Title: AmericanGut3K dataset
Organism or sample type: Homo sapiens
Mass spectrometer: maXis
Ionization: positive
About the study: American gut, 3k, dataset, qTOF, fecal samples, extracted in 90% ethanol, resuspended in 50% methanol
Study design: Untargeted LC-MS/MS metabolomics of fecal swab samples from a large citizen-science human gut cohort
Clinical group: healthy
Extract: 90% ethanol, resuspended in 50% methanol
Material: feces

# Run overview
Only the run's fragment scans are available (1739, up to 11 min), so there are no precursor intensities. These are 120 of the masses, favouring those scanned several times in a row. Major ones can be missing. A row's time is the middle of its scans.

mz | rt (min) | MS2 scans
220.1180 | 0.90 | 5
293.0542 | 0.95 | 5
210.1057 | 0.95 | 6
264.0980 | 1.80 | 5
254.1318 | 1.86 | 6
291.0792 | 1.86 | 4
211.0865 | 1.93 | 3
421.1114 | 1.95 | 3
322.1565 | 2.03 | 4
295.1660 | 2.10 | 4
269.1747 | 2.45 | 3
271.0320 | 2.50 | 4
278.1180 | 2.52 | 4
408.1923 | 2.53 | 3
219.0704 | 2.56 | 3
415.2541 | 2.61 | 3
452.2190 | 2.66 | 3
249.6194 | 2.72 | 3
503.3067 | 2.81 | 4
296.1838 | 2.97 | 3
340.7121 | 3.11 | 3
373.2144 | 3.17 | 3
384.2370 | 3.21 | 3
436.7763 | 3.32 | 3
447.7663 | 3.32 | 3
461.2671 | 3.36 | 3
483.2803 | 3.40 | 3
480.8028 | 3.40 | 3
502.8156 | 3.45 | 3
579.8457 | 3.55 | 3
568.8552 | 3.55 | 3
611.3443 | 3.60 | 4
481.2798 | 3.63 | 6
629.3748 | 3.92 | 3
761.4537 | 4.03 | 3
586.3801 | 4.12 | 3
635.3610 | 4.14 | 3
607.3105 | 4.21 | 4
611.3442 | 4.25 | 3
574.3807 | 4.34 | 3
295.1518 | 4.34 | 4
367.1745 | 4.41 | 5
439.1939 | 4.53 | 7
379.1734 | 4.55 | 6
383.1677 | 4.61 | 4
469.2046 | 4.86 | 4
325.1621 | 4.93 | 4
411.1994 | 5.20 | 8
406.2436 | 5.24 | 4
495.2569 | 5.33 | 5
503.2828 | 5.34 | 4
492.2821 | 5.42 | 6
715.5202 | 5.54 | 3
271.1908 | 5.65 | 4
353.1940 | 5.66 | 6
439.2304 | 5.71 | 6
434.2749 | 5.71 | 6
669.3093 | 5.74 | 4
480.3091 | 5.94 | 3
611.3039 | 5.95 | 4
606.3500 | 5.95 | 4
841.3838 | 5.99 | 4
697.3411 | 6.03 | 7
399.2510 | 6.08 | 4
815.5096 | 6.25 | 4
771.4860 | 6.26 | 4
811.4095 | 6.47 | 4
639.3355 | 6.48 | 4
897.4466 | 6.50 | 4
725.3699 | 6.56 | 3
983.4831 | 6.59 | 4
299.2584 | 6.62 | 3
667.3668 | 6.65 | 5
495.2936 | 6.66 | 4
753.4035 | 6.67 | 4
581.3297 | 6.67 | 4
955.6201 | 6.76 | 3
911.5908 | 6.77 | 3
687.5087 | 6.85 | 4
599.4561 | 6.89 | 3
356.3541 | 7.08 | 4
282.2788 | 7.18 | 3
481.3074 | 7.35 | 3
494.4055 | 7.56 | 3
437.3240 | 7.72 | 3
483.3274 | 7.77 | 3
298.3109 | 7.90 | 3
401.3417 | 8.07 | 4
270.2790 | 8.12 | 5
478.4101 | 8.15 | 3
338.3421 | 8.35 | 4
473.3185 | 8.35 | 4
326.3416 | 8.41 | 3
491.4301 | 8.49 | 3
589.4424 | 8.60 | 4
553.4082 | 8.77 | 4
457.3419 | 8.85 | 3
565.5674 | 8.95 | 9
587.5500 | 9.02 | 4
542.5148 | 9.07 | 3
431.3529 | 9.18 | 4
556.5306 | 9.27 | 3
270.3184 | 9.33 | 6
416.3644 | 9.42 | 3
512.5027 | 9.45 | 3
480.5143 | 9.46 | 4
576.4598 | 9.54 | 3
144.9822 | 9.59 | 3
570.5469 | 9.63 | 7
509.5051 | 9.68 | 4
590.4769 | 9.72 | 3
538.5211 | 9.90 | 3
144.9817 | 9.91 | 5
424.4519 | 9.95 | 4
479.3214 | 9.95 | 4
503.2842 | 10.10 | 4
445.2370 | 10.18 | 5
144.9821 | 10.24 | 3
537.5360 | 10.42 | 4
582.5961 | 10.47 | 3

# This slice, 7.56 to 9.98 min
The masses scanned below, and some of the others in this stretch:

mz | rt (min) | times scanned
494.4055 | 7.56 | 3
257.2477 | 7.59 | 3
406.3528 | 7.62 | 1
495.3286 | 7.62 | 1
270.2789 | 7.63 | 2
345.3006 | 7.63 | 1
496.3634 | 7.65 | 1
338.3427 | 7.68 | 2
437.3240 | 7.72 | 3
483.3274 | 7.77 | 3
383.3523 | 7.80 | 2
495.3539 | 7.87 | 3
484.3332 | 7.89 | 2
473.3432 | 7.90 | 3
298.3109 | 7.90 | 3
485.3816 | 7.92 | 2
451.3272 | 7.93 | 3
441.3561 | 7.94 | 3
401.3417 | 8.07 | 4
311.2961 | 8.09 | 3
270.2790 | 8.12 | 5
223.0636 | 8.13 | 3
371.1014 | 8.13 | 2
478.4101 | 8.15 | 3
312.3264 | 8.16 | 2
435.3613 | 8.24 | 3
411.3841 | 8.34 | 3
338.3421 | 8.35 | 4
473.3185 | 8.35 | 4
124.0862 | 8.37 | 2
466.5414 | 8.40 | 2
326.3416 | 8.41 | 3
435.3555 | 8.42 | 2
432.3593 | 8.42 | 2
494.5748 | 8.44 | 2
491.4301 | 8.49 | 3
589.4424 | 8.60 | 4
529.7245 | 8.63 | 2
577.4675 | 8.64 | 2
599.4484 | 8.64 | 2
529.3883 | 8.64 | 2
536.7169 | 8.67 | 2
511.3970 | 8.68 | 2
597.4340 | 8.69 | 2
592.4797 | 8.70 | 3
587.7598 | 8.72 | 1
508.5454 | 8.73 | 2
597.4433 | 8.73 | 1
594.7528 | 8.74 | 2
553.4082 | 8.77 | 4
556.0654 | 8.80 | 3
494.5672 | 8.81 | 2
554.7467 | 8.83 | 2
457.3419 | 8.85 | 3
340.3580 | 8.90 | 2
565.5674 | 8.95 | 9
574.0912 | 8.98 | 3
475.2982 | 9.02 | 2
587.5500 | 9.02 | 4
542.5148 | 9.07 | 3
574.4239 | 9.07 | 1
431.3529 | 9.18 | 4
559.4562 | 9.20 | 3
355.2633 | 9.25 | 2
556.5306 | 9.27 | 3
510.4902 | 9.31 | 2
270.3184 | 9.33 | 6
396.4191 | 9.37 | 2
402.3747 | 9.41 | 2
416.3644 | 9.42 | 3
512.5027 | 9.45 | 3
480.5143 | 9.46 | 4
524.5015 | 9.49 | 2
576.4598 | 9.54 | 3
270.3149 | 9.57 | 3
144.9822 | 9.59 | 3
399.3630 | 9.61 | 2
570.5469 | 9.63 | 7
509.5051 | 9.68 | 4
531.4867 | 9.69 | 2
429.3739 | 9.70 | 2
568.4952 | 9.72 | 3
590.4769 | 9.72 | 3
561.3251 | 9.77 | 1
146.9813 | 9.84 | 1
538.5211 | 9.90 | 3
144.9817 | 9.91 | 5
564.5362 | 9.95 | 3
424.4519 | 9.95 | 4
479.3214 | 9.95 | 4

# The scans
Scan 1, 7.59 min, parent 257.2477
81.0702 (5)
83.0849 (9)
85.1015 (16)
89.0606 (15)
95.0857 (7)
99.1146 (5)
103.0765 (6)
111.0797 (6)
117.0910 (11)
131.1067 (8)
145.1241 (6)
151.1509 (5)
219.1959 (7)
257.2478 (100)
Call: The ion is C16H33O2+.

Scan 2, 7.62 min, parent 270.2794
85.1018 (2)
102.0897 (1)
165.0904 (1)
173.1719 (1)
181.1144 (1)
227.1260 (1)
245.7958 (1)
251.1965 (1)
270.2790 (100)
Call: Ion formula probably C17H36NO+.

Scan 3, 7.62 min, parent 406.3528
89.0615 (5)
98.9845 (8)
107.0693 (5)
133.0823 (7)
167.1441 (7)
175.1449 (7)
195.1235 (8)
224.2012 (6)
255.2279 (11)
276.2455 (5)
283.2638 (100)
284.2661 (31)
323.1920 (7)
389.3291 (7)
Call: Ion formula probably C22H48NO5+. A better scan would help confirm this. Some main peaks are unassigned, so the spectrum may be mixed.

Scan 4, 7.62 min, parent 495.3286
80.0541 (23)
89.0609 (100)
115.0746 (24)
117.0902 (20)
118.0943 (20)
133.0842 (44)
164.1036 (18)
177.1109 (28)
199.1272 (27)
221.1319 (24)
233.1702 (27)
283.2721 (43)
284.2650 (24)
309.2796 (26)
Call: No confident formula. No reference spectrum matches.

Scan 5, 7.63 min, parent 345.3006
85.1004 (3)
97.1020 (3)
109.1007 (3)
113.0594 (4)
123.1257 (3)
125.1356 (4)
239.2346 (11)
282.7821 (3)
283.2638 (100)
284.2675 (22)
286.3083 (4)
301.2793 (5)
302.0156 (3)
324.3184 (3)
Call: [M+H]+ of C20H40O4; a weak lead is 2-(2-hydroxyethoxy)ethyl hexadecanoate, CCCCCCCCCCCCCCCC(=O)OCCOCCO or something close to it. A better scan would help confirm this. (p = 0.61).
Assigned peaks:
m/z 283.2638 C18H35O2+ loss of C2H6O2

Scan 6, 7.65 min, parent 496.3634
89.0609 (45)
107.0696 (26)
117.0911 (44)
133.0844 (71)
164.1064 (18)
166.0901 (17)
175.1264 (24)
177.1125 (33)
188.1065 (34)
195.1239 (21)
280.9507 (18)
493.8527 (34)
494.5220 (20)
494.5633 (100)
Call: Ion formula probably C28H50NO6+. A better scan would help confirm this.

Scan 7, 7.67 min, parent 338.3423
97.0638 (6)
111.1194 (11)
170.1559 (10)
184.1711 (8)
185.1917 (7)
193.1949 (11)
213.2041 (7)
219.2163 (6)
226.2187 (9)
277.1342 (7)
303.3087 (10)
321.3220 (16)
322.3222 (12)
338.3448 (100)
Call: No confident formula. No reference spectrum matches.

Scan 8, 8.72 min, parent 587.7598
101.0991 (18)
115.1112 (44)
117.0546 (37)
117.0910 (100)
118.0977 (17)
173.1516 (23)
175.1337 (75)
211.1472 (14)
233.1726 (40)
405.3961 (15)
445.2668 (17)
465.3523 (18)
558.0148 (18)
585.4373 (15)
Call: By mass alone: 118.0977 C4H12N3O+, 117.0546 C5H9O3+. No confident formula. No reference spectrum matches.

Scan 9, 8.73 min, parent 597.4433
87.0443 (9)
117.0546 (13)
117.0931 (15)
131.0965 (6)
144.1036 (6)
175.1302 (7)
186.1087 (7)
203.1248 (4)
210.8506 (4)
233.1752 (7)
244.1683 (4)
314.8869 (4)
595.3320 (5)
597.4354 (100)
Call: By mass alone: 117.0546 C5H9O3+, 87.0443 C4H7O2+. No confident formula. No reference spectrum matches.

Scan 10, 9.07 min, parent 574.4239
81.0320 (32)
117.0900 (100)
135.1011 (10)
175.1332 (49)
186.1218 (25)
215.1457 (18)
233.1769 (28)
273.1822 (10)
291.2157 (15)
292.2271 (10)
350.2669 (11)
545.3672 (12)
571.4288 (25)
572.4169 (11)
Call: By mass alone: 135.1011 C6H15O3+. No confident formula. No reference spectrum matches.

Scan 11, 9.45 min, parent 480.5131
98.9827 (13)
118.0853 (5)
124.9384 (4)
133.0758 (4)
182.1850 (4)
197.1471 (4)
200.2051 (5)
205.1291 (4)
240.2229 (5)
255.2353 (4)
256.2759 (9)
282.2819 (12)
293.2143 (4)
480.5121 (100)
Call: Ion formula probably C32H66NO+. A better scan would help confirm this.

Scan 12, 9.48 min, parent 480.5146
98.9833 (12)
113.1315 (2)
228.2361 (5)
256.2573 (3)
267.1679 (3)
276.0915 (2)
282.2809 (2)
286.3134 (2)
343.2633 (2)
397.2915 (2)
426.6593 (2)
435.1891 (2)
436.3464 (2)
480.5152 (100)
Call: Ion formula probably C32H66NO+. A better scan would help confirm this.

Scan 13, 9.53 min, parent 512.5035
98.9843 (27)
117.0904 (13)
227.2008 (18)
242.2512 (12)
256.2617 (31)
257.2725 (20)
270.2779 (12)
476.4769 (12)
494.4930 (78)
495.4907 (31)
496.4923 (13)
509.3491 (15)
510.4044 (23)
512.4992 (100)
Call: C32H66NO3+; most likely C32H65NO3 as [M+H]+. No structure assigned.

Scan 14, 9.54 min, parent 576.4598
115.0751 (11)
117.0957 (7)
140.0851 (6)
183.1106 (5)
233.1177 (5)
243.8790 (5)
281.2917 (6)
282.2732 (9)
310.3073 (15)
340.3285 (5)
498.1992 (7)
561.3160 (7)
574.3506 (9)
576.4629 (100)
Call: Ion formula probably C33H63NNaO5+. This ion alone may not settle the call.

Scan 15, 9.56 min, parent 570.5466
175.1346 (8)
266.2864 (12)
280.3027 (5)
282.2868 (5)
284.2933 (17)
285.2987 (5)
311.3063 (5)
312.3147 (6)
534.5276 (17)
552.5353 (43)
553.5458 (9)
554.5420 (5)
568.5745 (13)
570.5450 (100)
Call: Likely the lipid Cer 35:0;O3 (C35H71NO4, [M+H]+).

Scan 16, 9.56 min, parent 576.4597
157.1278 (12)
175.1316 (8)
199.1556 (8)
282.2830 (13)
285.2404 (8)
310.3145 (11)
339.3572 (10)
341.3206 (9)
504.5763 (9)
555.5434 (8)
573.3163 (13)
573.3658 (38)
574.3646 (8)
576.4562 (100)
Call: Ion formula probably C33H63NNaO5+. This ion alone may not settle the call.

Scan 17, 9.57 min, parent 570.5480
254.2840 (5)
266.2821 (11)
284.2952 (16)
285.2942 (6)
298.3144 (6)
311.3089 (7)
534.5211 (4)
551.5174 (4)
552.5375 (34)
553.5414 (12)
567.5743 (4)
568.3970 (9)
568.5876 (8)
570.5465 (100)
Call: Ion formula probably C35H72NO4+.

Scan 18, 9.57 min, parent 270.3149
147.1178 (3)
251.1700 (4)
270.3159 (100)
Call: Ion formula probably C18H40N+. A better scan would help confirm this.

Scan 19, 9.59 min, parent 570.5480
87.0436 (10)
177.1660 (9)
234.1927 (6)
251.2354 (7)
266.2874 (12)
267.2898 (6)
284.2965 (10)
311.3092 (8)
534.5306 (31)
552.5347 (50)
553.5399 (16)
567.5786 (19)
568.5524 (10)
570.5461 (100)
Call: Ion formula probably C35H72NO4+.

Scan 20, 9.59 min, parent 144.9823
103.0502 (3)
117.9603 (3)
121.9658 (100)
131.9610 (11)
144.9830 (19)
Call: Ion formula probably C2H7ClO3P+. A better scan would help confirm this. Some main peaks are unassigned, so the spectrum may be mixed.

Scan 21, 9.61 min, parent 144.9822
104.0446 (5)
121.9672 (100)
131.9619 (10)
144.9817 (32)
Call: Ion formula probably C5H2N2NaS+. Some main peaks are unassigned, so the spectrum may be mixed.

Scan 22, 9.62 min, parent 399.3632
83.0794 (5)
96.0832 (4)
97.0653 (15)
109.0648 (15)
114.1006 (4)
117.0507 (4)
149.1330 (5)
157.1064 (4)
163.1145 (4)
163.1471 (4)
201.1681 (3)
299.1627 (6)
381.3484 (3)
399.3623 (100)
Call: C28H47O+; most likely C28H46O as [M+H]+. No structure assigned.

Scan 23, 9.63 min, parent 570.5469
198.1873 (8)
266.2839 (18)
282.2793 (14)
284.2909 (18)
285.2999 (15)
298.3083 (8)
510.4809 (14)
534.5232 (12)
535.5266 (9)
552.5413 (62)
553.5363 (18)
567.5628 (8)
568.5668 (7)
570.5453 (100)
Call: The ion is C35H72NO4+.

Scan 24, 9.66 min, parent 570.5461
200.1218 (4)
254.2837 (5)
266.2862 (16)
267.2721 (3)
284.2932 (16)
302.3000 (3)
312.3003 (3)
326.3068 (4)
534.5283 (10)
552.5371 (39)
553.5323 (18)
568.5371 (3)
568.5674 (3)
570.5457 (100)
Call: C35H72NO4+; most likely C35H71NO4 as [M+H]+. No structure assigned. A better scan would help confirm this. (p = 0.92).
Assigned peaks:
m/z 570.5457 C35H72NO4+ (precursor)
m/z 552.5371 C35H70NO3+ loss of H2O
m/z 326.3068 C20H40NO2+
m/z 284.2932 C18H38NO+
m/z 254.2837 C17H36N+

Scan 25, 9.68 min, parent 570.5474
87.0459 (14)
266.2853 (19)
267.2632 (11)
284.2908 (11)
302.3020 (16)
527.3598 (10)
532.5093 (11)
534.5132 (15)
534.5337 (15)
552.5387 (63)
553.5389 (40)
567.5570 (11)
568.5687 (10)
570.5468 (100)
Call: Ion formula probably C35H72NO4+.

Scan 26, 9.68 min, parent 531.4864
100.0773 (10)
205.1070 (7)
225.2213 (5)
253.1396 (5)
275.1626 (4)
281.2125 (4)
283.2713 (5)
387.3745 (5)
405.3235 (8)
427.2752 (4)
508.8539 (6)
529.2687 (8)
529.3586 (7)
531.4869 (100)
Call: The ion is C32H64N2NaO2+. This ion alone may not settle the call.

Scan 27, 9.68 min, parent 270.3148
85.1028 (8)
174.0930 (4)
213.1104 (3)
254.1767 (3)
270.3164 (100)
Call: The ion is C18H40N+.

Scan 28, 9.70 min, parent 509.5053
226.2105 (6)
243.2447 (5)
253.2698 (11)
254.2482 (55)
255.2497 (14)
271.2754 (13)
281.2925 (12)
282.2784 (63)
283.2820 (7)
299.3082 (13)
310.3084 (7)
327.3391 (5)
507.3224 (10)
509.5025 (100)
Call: Ion formula probably C32H65N2O2+. A better scan would help confirm this. (p = 0.77).
Chance of each structure for C32H64N2O2 [M+H]+:
N-[2-(tetradecanoylamino)ethyl]hexadecanamide, CCCCCCCCCCCCCCCC(=O)NCCNC(=O)CCCCCCCCCCCCC 0.09
N-[4-(tetradecanoylamino)butyl]tetradecanamide, CCCCCCCCCCCCCC(=O)NCCCCNC(=O)CCCCCCCCCCCCC 0.03
something else 0.88
Assigned peaks:
m/z 509.5025 C32H65N2O2+ (precursor)
m/z 310.3084 C20H40NO+ loss of C12H25NO
m/z 282.2784 C18H36NO+
m/z 271.2754 C16H35N2O+
m/z 254.2482 C16H32NO+

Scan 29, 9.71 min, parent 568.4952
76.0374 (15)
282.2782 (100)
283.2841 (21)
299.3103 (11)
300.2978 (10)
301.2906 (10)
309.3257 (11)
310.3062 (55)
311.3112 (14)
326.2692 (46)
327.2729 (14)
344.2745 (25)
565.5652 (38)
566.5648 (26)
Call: Ion formula probably C34H66NO5+. A better scan would help confirm this. Some main peaks are unassigned, so the spectrum may be mixed.

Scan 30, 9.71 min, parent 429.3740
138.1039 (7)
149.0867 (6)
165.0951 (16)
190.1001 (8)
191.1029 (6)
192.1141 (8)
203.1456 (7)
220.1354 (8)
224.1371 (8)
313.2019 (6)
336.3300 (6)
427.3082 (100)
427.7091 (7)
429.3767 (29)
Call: The ion is C29H49O2+. A better scan would help confirm this.

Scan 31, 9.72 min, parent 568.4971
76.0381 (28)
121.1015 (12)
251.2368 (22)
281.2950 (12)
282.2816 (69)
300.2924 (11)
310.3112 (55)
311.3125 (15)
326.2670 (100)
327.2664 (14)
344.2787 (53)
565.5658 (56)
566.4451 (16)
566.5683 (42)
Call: Ion formula probably C34H66NO5+. A better scan would help confirm this. (p = 0.78).
Assigned peaks:
m/z 344.2787 C19H38NO4+
m/z 326.2670 C19H36NO3+
m/z 310.3112 C20H40NO+
m/z 251.2368 C17H31O+
m/z 121.1015 C9H13+

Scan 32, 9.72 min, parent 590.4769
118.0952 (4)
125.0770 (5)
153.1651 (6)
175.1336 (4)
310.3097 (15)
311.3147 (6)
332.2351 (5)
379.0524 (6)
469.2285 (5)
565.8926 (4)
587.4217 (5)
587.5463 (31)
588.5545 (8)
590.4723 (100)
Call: Ion formula probably C34H65NNaO5+. This ion alone may not settle the call.

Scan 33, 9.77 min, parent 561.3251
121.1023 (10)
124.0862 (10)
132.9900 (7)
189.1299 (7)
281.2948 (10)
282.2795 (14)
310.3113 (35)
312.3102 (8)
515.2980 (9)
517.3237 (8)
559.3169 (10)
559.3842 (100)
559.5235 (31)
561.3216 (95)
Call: By mass alone: 124.0862 C6H10N3+. No confident formula. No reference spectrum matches.

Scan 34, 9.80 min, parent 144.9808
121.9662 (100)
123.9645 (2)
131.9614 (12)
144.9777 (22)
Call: Reads as inorganic or metal-containing ion. (p = 0.80)

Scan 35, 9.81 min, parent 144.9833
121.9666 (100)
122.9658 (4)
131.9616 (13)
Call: Reads as chromium adduct ion (CrC2H7NO3+). (p = 0.86)

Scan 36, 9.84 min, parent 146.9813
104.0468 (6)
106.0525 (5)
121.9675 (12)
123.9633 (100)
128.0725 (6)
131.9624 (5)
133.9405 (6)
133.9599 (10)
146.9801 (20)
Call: Reads as inorganic or metal-containing ion. (p = 0.80)

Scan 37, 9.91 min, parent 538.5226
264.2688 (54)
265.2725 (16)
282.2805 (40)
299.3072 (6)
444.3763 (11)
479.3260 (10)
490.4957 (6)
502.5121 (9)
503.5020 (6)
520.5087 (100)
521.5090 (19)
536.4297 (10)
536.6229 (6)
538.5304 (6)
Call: C34H68NO3+; most likely C34H67NO3 as [M+H]+. No structure assigned. A better scan would help confirm this. (p = 0.80).
Assigned peaks:
m/z 520.5087 C34H66NO2+ loss of H2O
m/z 490.4957 C33H64NO+ loss of CH4O2
m/z 264.2688 C18H34N+

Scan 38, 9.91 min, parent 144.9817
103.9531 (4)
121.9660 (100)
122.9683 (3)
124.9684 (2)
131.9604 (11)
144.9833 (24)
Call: Reads as inorganic or metal-containing ion. (p = 0.80)

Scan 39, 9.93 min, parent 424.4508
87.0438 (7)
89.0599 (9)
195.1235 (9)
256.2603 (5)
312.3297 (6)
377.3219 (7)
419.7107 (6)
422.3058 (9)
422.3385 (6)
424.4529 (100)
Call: Ion formula probably C28H58NO+. A better scan would help confirm this.

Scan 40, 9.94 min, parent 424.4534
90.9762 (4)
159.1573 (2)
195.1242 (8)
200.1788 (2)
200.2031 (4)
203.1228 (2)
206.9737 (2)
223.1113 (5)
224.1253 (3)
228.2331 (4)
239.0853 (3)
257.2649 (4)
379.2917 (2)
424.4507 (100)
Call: Ion formula probably C28H58NO+. A better scan would help confirm this.

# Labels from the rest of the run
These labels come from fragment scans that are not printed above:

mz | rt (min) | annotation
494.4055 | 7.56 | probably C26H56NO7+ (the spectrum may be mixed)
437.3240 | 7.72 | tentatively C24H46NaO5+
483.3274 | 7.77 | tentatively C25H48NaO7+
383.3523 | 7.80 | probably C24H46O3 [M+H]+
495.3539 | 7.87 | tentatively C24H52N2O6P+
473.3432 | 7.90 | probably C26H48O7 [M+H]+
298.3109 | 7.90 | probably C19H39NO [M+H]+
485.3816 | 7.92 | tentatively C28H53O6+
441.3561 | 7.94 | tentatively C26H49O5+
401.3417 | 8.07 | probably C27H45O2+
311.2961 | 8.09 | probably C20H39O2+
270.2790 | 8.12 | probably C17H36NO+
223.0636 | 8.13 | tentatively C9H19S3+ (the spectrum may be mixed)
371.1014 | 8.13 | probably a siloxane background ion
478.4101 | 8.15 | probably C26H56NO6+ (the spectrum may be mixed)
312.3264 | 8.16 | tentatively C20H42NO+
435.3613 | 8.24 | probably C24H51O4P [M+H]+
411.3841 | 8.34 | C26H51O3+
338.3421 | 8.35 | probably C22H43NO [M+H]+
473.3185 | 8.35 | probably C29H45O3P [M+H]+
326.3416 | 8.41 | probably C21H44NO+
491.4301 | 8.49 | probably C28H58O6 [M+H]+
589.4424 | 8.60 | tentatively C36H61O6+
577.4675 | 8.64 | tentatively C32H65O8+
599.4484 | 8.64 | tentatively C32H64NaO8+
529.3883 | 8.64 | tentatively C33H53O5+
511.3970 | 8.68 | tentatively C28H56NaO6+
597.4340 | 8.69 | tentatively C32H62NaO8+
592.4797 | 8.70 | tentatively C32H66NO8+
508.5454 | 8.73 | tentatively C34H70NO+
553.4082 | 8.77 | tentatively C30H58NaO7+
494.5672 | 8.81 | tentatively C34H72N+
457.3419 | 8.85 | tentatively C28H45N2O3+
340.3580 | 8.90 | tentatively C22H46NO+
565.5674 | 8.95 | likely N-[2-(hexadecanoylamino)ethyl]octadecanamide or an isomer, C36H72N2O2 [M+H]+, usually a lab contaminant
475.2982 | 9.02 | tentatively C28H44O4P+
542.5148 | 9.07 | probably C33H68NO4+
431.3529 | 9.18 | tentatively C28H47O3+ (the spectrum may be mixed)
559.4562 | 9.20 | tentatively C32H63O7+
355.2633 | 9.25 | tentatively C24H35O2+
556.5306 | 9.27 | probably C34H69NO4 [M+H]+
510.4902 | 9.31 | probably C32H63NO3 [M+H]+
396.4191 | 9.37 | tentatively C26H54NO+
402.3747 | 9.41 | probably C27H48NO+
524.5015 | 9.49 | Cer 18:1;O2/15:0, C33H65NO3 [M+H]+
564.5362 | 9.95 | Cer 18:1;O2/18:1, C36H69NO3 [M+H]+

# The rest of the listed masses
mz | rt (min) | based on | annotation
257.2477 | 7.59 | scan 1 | probably C16H33O2+
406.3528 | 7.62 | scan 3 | tentatively C22H48NO5+ (the spectrum may be mixed)
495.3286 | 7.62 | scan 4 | not assigned
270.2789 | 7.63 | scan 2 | tentatively C17H36NO+
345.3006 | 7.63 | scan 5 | tentatively 2-(2-hydroxyethoxy)ethyl hexadecanoate or an isomer, C20H40O4 [M+H]+, usually a lab contaminant
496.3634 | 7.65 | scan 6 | tentatively C28H50NO6+
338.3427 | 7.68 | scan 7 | not assigned
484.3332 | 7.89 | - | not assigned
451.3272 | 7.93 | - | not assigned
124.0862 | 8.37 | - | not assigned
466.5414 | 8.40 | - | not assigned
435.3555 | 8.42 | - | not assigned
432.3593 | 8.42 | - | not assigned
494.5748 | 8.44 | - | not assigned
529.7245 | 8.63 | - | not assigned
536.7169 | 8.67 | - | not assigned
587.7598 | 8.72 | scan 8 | not assigned
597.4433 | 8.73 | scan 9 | not assigned
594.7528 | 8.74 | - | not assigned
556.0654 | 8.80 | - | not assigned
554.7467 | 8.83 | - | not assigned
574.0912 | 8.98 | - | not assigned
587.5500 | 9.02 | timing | probably [M+Na]+ of the molecule that gives 565.5674 (likely N-[2-(hexadecanoylamino)ethyl]octadecanamide or an isomer), usually a lab contaminant
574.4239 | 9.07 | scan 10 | not assigned
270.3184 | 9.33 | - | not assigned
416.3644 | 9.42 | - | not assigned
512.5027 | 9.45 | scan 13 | probably C32H65NO3 [M+H]+
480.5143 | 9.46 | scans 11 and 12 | tentatively C32H66NO+
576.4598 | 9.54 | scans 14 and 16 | tentatively C33H63NNaO5+
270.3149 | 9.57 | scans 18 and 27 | tentatively C18H40N+
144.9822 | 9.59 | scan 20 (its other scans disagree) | tentatively C2H7ClO3P+ (the spectrum may be mixed)
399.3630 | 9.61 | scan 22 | probably C28H46O [M+H]+
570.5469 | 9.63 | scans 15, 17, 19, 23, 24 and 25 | likely Cer 35:0;O3, C35H71NO4 [M+H]+
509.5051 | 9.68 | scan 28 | tentatively C32H65N2O2+
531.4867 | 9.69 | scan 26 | probably C32H64N2NaO2+
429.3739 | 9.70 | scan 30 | probably C29H49O2+
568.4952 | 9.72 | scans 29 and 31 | tentatively C34H66NO5+ (the spectrum may be mixed)
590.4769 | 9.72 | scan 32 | tentatively C34H65NNaO5+
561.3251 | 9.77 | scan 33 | not assigned
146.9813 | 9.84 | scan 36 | probably an inorganic or metal-containing ion
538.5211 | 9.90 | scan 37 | probably C34H67NO3 [M+H]+
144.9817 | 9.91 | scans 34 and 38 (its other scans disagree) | probably an inorganic or metal-containing ion
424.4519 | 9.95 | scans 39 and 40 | tentatively C28H58NO+
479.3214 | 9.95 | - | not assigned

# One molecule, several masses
- At 8.95 min, 2 masses probably come from one molecule, likely N-[2-(hexadecanoylamino)ethyl]octadecanamide or an isomer (C36H72N2O2), usually a lab contaminant: 565.5674 [M+H]+ and 587.5500 [M+Na]+.